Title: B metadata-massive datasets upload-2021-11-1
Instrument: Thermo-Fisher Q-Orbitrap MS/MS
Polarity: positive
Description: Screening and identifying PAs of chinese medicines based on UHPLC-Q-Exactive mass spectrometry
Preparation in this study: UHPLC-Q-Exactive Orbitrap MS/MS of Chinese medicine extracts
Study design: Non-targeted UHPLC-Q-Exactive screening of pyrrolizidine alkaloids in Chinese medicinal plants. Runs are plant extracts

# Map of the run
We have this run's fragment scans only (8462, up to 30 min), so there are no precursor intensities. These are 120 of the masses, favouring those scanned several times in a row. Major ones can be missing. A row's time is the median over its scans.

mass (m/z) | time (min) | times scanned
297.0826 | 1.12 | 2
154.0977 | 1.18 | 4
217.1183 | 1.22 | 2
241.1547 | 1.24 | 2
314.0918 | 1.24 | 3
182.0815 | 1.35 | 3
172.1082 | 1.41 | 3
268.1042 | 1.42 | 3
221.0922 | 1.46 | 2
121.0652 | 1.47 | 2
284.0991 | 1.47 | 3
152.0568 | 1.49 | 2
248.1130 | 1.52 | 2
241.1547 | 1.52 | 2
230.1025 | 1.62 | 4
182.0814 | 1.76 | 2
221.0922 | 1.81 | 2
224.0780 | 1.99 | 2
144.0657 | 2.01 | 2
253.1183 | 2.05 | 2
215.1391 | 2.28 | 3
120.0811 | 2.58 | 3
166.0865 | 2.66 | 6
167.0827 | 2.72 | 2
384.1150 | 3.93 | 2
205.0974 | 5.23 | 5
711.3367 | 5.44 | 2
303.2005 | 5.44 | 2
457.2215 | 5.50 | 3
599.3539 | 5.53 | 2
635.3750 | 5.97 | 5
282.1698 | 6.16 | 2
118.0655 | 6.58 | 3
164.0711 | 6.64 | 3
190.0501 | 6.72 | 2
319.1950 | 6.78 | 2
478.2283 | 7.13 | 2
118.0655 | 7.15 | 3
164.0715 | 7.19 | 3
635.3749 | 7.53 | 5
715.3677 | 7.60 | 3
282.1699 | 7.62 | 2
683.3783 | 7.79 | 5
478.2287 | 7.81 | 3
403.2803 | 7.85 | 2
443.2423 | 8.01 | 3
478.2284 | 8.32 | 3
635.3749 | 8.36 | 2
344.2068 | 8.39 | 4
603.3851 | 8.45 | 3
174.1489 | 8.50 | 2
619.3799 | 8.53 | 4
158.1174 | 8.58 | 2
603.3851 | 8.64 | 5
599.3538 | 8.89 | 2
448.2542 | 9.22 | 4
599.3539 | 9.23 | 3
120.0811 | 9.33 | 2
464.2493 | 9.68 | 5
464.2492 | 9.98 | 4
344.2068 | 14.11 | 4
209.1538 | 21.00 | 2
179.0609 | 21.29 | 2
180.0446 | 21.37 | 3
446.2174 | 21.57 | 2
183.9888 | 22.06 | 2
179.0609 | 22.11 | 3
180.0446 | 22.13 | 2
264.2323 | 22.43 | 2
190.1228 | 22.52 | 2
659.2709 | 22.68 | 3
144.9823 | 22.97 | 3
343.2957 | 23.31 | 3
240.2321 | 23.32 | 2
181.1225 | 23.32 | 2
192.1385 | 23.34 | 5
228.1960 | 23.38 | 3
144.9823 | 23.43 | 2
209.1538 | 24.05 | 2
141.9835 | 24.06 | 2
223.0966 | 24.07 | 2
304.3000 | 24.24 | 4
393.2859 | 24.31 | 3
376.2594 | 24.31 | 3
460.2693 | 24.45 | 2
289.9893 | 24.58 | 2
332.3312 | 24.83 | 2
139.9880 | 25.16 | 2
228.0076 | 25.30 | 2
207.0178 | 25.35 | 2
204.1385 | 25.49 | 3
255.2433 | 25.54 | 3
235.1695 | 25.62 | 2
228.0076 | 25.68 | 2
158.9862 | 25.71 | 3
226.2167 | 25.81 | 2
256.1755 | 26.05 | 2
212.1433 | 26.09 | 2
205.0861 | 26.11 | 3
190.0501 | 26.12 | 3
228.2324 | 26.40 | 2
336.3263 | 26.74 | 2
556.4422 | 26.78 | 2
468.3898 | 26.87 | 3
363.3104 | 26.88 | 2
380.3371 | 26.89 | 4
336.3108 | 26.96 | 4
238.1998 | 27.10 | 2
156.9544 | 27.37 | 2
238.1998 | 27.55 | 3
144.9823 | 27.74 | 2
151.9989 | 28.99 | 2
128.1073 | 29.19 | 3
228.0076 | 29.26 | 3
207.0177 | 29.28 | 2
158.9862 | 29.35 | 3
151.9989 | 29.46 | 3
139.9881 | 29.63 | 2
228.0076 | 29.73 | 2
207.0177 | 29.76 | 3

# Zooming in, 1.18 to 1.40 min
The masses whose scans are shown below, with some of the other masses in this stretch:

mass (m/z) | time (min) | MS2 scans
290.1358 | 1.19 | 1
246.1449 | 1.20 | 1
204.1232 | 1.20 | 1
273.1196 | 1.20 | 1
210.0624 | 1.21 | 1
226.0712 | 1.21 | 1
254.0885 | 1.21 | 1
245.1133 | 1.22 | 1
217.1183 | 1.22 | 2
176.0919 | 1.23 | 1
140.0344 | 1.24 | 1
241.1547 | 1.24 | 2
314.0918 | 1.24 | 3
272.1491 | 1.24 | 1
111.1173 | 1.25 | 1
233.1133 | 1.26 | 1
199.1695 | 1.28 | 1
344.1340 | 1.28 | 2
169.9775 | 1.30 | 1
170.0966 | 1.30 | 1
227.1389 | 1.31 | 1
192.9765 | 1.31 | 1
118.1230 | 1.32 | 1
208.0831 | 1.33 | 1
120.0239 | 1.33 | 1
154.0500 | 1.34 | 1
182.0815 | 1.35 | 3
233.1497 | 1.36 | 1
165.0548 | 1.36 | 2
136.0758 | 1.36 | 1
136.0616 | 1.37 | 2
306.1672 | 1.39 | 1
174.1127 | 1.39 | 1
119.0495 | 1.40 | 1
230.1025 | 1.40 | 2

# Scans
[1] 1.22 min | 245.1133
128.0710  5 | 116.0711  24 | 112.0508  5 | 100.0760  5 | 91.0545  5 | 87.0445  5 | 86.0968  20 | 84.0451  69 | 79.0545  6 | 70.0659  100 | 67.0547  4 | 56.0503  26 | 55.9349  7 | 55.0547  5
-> Ion C10H17N2O5+, likely [M+H]+ of C10H16N2O5; structure open. Confidence 0.98.
Peak assignments: m/z 55.0547 C4H7+ loss of C6H10N2O5; m/z 56.0503 C3H6N+ loss of C7H11NO5; m/z 67.0547 C5H7+ loss of C5H10N2O5; m/z 70.0659 C4H8N+ loss of C6H9NO5; m/z 79.0545 C6H7+ loss of C4H10N2O5; m/z 84.0451 C4H6NO+ loss of C6H11NO4; m/z 86.0968 C5H12N+ loss of C5H5NO5; m/z 87.0445 C4H7O2+ loss of C6H10N2O3; m/z 91.0545 C7H7+ loss of C3H10N2O5; m/z 100.0760 C5H10NO+ loss of C5H7NO4; m/z 116.0711 C5H10NO2+ loss of C5H7NO3; m/z 128.0710 C6H10NO2+ loss of C4H7NO3
Ranked candidates for C10H16N2O5 [M+H]+: Glu-Pro, NC(CCC(=O)O)C(=O)N1CCCC1C(=O)O: 0.41; gamma-Glutamylproline, NC(CCC(=O)N1CCCC1C(=O)O)C(=O)O: 0.04; other: 0.55

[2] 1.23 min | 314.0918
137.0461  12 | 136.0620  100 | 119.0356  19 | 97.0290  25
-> C11H15N5O4S, [M+H]+: 5'-Deoxy-5'-(methylsulfinyl)adenosine or an isomer (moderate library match). CS(=O)CC1OC(n2cnc3c(N)ncnc32)C(O)C1O.
Peak assignments: m/z 97.0290 C5H5O2+; m/z 119.0356 C5H3N4+ loss of C6H13NO4S; m/z 136.0620 C5H6N5+ loss of C6H10O4S

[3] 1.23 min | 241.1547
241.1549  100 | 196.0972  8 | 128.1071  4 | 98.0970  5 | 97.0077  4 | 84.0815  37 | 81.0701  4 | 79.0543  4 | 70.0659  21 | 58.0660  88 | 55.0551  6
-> The ion is C12H21N2O3+. Confidence 1.00.
Peak assignments: m/z 55.0551 C4H7+ loss of C8H14N2O3; m/z 58.0660 C3H8N+ loss of C9H13NO3; m/z 70.0659 C4H8N+ loss of C8H13NO3; m/z 79.0543 C6H7+ loss of C6H14N2O3; m/z 81.0701 C6H9+ loss of C6H12N2O3; m/z 84.0815 C5H10N+ loss of C7H11NO3; m/z 98.0970 C6H12N+ loss of C6H9NO3; m/z 128.1071 C7H14NO+ loss of C5H7NO2; m/z 196.0972 C10H14NO3+ loss of C2H7N; m/z 241.1549 C12H21N2O3+ precursor

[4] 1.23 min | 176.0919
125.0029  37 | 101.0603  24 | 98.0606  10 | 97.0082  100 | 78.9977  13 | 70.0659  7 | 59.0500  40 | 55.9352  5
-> The ion is C7H14NO4+. Much of the strong signal is not assigned to this ion.

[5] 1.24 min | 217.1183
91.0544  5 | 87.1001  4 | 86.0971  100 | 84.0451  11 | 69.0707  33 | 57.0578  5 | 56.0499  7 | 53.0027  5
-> Ion C9H17N2O4+, likely [M+H]+ of C9H16N2O4; structure open. Confidence 0.96.
Peak assignments: m/z 53.0027 C3HO+ loss of C6H16N2O3; m/z 56.0499 C3H6N+ loss of C6H11NO4; m/z 69.0707 C5H9+ loss of C4H8N2O4; m/z 84.0451 C4H6NO+ loss of C5H11NO3; m/z 86.0971 C5H12N+ loss of C4H5NO4; m/z 91.0544 C7H7+

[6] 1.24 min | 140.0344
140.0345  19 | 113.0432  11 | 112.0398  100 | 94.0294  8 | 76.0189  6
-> Ion C6H6NO3+, likely [M+H]+ of C6H5NO3; structure open. Confidence 0.99.
Peak assignments: m/z 94.0294 C5H4NO+ loss of CH2O2; m/z 112.0398 C5H6NO2+ loss of CO; m/z 140.0345 C6H6NO3+ precursor
Ranked candidates for C6H5NO3 [M+H]+: 5-Hydroxypicolinic acid, O=C(O)c1ccc(O)cn1: 0.47; (5-hydroxy-2-pyridinyl) formate, O=COc1ccc(O)cn1: 0.05; other: 0.48

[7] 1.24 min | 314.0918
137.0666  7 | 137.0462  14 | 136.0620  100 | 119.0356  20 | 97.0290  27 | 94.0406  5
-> Formula C11H15N5O4S, ion [M+H]+. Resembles 5'-Deoxy-5'-(methylsulfinyl)adenosine (CS(=O)CC1OC(n2cnc3c(N)ncnc32)C(O)C1O) but not peak for peak; possibly an isomer.
Peak assignments: m/z 97.0290 C5H5O2+; m/z 119.0356 C5H3N4+ loss of C6H13NO4S; m/z 136.0620 C5H6N5+ loss of C6H10O4S

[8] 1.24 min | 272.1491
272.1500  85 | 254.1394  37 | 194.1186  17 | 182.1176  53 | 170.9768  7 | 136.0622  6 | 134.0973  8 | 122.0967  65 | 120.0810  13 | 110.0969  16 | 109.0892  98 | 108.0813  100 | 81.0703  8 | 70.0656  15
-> Ion formula probably C13H22NO5+. Confidence 0.72.
Peak assignments: m/z 70.0656 C4H8N+; m/z 81.0703 C6H9+ loss of C7H13NO5; m/z 108.0813 C7H10N+ loss of C6H12O5; m/z 110.0969 C7H12N+ loss of C6H10O5; m/z 120.0810 C8H10N+ loss of C5H12O5; m/z 122.0967 C8H12N+ loss of C5H10O5; m/z 134.0973 C9H12N+ loss of C4H10O5; m/z 182.1176 C10H16NO2+ loss of C3H6O3; m/z 194.1186 C11H16NO2+ loss of C2H6O3; m/z 254.1394 C13H20NO4+ loss of H2O; m/z 272.1500 C13H22NO5+ precursor

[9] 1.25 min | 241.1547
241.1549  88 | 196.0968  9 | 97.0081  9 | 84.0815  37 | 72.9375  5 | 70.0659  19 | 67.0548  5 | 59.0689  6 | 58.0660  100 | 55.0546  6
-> The ion is C12H21N2O3+. Confidence 1.00.
Peak assignments: m/z 55.0546 C4H7+ loss of C8H14N2O3; m/z 58.0660 C3H8N+ loss of C9H13NO3; m/z 67.0548 C5H7+ loss of C7H14N2O3; m/z 70.0659 C4H8N+ loss of C8H13NO3; m/z 84.0815 C5H10N+ loss of C7H11NO3; m/z 196.0968 C10H14NO3+ loss of C2H7N; m/z 241.1549 C12H21N2O3+ precursor

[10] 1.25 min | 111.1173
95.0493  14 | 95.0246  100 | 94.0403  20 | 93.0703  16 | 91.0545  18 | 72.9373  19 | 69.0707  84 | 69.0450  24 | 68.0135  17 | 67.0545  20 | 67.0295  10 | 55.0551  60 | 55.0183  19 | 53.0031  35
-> Ion formula probably C8H15+. The call may need more than this one scan. Much of the strong signal is not assigned to this ion.

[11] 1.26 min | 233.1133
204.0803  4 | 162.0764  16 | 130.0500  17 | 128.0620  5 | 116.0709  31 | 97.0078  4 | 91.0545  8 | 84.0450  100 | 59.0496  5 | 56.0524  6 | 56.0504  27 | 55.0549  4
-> Ion C9H17N2O5+, likely [M+H]+ of C9H16N2O5; structure open. Confidence 0.91.
Peak assignments: m/z 55.0549 C4H7+ loss of C5H10N2O5; m/z 56.0504 C3H6N+ loss of C6H11NO5; m/z 59.0496 C3H7O+ loss of C6H10N2O4; m/z 84.0450 C4H6NO+ loss of C5H11NO4; m/z 91.0545 C7H7+; m/z 116.0709 C5H10NO2+ loss of C4H7NO3; m/z 130.0500 C5H8NO3+ loss of C4H9NO2; m/z 162.0764 C6H12NO4+ loss of C3H5NO

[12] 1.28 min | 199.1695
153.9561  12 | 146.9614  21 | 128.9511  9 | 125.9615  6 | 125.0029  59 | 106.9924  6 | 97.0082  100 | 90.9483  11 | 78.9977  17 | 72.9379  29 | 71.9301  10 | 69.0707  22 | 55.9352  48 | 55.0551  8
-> Ion formula probably C12H23O2+. The call may need more than this one scan. Much of the strong signal is not assigned to this ion.

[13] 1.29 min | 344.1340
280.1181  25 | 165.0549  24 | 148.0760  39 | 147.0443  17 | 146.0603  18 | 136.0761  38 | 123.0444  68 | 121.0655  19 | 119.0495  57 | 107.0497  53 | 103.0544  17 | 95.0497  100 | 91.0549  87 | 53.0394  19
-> The ion is C15H22NO8+. Confidence 1.00.
Peak assignments: m/z 53.0394 C4H5+; m/z 91.0549 C7H7+; m/z 95.0497 C6H7O+; m/z 103.0544 C8H7+; m/z 107.0497 C7H7O+; m/z 119.0495 C8H7O+; m/z 121.0655 C8H9O+; m/z 123.0444 C7H7O2+; m/z 136.0761 C8H10NO+; m/z 146.0603 C9H8NO+ loss of C6H14O7; m/z 147.0443 C9H7O2+ loss of C6H15NO6; m/z 148.0760 C9H10NO+ loss of C6H12O7; m/z 165.0549 C9H9O3+ loss of C6H13NO5; m/z 280.1181 C14H18NO5+ loss of CH2O2 + H2O

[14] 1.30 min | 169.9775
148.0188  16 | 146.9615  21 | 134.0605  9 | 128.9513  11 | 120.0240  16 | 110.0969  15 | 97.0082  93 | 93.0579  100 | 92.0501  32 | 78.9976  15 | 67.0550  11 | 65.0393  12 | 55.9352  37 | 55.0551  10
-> No confident match or formula.

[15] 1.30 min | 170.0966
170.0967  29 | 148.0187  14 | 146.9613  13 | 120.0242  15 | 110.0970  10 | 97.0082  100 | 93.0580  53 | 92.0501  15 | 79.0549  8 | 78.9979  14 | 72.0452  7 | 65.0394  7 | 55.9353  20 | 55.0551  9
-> The ion is C12H12N+.

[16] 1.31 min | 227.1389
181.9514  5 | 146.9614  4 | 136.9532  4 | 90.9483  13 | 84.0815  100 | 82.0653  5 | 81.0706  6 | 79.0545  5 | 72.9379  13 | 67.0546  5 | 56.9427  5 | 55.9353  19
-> Ion C11H19N2O3+, likely [M+H]+ of C11H18N2O3; structure open. Confidence 0.71.
Peak assignments: m/z 67.0546 C5H7+ loss of C6H12N2O3; m/z 79.0545 C6H7+ loss of C5H12N2O3; m/z 81.0706 C6H9+ loss of C5H10N2O3; m/z 82.0653 C5H8N+ loss of C6H11NO3; m/z 84.0815 C5H10N+ loss of C6H9NO3

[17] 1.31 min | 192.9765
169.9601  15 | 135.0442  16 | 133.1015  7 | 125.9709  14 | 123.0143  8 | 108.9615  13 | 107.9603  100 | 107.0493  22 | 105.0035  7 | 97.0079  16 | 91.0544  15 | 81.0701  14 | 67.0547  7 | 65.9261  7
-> Not annotated.

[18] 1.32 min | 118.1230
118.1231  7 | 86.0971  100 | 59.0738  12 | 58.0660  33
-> The ion is C6H16NO+. Confidence 1.00.
Peak assignments: m/z 58.0660 C3H8N+ loss of C3H8O; m/z 86.0971 C5H12N+ loss of CH4O; m/z 118.1231 C6H16NO+ precursor
Ranked candidates for C6H15NO [M+H]+: N,N-diethylethanamine oxide, CC[N+]([O-])(CC)CC: 0.11; other: 0.89

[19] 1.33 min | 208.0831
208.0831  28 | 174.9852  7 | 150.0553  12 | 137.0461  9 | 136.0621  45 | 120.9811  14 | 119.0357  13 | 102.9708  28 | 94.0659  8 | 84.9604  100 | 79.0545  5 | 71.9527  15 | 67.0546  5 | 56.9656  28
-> Low-mass fragments fit 137.0461 C5H5N4O+, 136.0621 C5H6N5+, 119.0357 C5H3N4+, 67.0546 C5H7+. Commonly read as 136.0621 (protonated adenine), though other structures fit.

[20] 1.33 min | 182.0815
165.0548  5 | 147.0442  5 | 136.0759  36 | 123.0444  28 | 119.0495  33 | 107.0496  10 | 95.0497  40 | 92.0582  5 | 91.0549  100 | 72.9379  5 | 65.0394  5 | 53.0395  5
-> Tyrosine, C9H11NO3, [M+H]+, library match (level 2). SMILES NC(Cc1ccc(O)cc1)C(=O)O.
Peak assignments: m/z 65.0394 C5H5+ loss of C4H7NO3; m/z 91.0549 C7H7+ benzyl/tropylium; m/z 95.0497 C6H7O+ from *c1ccc(O)cc1; m/z 107.0496 C7H7O+ hydroxybenzyl; m/z 119.0495 C8H7O+ loss of CH5NO2; m/z 123.0444 C7H7O2+ loss of C2H5NO; m/z 136.0759 C8H10NO+ tyrosine immonium; m/z 147.0442 C9H7O2+ loss of H2O + NH3; m/z 165.0548 C9H9O3+ loss of NH3

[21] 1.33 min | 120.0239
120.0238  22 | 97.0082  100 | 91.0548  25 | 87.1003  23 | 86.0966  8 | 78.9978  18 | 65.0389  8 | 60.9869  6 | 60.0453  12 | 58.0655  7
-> Unassigned.

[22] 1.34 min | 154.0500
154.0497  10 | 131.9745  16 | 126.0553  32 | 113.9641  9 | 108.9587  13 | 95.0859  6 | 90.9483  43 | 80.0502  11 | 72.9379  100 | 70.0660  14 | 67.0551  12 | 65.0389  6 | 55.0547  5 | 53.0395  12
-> Ion formula probably C7H8NO3+. The call may need more than this one scan. Much of the strong signal is not assigned to this ion.

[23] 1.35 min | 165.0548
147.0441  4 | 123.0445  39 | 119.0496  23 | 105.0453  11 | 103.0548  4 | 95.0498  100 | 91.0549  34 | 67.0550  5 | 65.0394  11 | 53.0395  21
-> Appears at about the same time as scan 20, and together they fit one molecule, C9H11NO3, as [M+H]+ there and [M+H-NH3]+ here. So this ion is probably C9H9O3+.
Peak assignments: m/z 53.0395 C4H5+ loss of C5H4O3; m/z 65.0394 C5H5+ loss of C4H4O3; m/z 67.0550 C5H7+ loss of C4H2O3; m/z 91.0549 C7H7+ loss of C2H2O3; m/z 95.0498 C6H7O+ loss of C3H2O2; m/z 103.0548 C8H7+ loss of CH2O3; m/z 119.0496 C8H7O+ loss of CH2O2; m/z 123.0445 C7H7O2+ loss of C2H2O; m/z 147.0441 C9H7O2+ loss of H2O

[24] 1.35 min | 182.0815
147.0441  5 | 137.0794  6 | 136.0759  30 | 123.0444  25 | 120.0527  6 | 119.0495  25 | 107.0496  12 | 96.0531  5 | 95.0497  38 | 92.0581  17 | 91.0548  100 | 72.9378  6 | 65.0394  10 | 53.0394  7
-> Neutral formula C9H11NO3 ([M+H]+); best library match Tyrosine, SMILES NC(Cc1ccc(O)cc1)C(=O)O. A positional isomer or stereoisomer could give the same spectrum.
Peak assignments: m/z 65.0394 C5H5+ loss of C4H7NO3; m/z 91.0548 C7H7+ benzyl/tropylium; m/z 95.0497 C6H7O+ from *c1ccc(O)cc1; m/z 107.0496 C7H7O+ hydroxybenzyl; m/z 119.0495 C8H7O+ loss of CH5NO2; m/z 123.0444 C7H7O2+ loss of C2H5NO; m/z 136.0759 C8H10NO+ tyrosine immonium; m/z 147.0441 C9H7O2+ loss of H2O + NH3

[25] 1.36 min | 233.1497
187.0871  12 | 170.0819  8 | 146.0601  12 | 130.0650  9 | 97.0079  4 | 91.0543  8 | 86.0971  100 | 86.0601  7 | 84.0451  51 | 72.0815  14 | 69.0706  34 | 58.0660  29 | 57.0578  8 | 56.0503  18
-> Ion C10H21N2O4+, likely [M+H]+ of C10H20N2O4; structure open. Confidence 0.92.
Peak assignments: m/z 56.0503 C3H6N+ loss of C7H15NO4; m/z 58.0660 C3H8N+ loss of C7H13NO4; m/z 69.0706 C5H9+ loss of C5H12N2O4; m/z 72.0815 C4H10N+ loss of C6H11NO4; m/z 84.0451 C4H6NO+ loss of C6H15NO3; m/z 86.0601 C4H8NO+ loss of C6H13NO3; m/z 86.0971 C5H12N+ loss of C5H9NO4; m/z 91.0543 C7H7+; m/z 130.0650 C9H8N+; m/z 170.0819 C8H12NO3+
Ranked candidates for C10H20N2O4 [M+H]+: Ile-Thr, CCC(C)C(N)C(=O)NC(C(=O)O)C(C)O: 0.44; other: 0.56

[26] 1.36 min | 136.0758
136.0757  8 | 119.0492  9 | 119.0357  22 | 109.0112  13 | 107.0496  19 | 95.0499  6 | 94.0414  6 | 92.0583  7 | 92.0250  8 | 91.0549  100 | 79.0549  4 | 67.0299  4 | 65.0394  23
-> The ion is C8H10NO+. Possibly formed in the source. Confidence 1.00.
Peak assignments: m/z 65.0394 C5H5+ loss of C3H5NO; m/z 79.0549 C6H7+ loss of C2H3NO; m/z 91.0549 C7H7+ loss of CH3NO; m/z 95.0499 C6H7O+ loss of C2H3N; m/z 107.0496 C7H7O+ loss of CH3N; m/z 119.0492 C8H7O+ loss of NH3; m/z 136.0757 C8H10NO+ precursor

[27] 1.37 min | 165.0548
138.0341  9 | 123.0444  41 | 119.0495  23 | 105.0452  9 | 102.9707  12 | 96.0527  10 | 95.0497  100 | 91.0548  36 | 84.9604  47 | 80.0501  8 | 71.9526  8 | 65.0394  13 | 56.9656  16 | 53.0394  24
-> Elutes with scan 20, and the two masses fit one molecule, C9H11NO3, as [M+H]+ there and [M+H-NH3]+ here. The ion is then C9H9O3+.
Peak assignments: m/z 53.0394 C4H5+ loss of C5H4O3; m/z 65.0394 C5H5+ loss of C4H4O3; m/z 91.0548 C7H7+ loss of C2H2O3; m/z 95.0497 C6H7O+ loss of C3H2O2; m/z 119.0495 C8H7O+ loss of CH2O2; m/z 123.0444 C7H7O2+ loss of C2H2O

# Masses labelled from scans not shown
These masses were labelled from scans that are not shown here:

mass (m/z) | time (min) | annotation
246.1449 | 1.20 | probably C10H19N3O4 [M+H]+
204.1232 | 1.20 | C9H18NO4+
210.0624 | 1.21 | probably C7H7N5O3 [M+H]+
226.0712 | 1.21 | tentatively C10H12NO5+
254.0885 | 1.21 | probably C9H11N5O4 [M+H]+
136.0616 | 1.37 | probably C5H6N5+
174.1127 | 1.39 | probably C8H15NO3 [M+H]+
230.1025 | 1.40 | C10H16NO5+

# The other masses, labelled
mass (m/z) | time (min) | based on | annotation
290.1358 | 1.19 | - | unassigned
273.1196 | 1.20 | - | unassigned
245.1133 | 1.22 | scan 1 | probably C10H16N2O5 [M+H]+
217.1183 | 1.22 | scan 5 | probably C9H16N2O4 [M+H]+
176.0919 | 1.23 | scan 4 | probably C7H14NO4+ (the spectrum may be mixed)
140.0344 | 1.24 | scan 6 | probably C6H5NO3 [M+H]+
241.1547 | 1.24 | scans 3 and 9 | C12H21N2O3+
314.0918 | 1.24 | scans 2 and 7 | tentatively 5'-Deoxy-5'-(methylsulfinyl)adenosine or an isomer, C11H15N5O4S [M+H]+
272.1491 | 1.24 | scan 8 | tentatively C13H22NO5+
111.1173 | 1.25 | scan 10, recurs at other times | tentatively C8H15+ (the spectrum may be mixed) (perhaps background, or a peak's tail)
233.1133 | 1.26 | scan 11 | probably C9H16N2O5 [M+H]+
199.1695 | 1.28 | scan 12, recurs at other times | tentatively C12H23O2+ (the spectrum may be mixed) (perhaps background, or a peak's tail)
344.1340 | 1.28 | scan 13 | C15H22NO8+
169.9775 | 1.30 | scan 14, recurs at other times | unassigned (perhaps background, or a peak's tail)
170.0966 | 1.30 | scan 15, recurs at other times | probably C12H12N+ (perhaps background, or a peak's tail)
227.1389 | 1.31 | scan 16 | probably C11H18N2O3 [M+H]+
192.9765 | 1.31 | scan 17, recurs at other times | unassigned (perhaps background, or a peak's tail)
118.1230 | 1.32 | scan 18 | C6H16NO+
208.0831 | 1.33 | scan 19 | unassigned
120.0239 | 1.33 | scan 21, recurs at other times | unassigned (perhaps background, or a peak's tail)
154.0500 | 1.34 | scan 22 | tentatively C7H8NO3+ (the spectrum may be mixed)
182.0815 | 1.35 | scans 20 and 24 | putatively Tyrosine, C9H11NO3 [M+H]+
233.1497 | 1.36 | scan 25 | probably C10H20N2O4 [M+H]+
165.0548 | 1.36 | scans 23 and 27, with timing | probably [M+H-NH3]+ of the molecule that gives 182.0815 (putatively Tyrosine)
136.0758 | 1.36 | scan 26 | C8H10NO+
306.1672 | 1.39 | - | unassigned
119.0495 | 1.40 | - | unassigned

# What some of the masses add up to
- At 1.35 min, 2 masses probably come from one molecule, putatively Tyrosine (C9H11NO3): 182.0815 [M+H]+ and 165.0548 [M+H-NH3]+.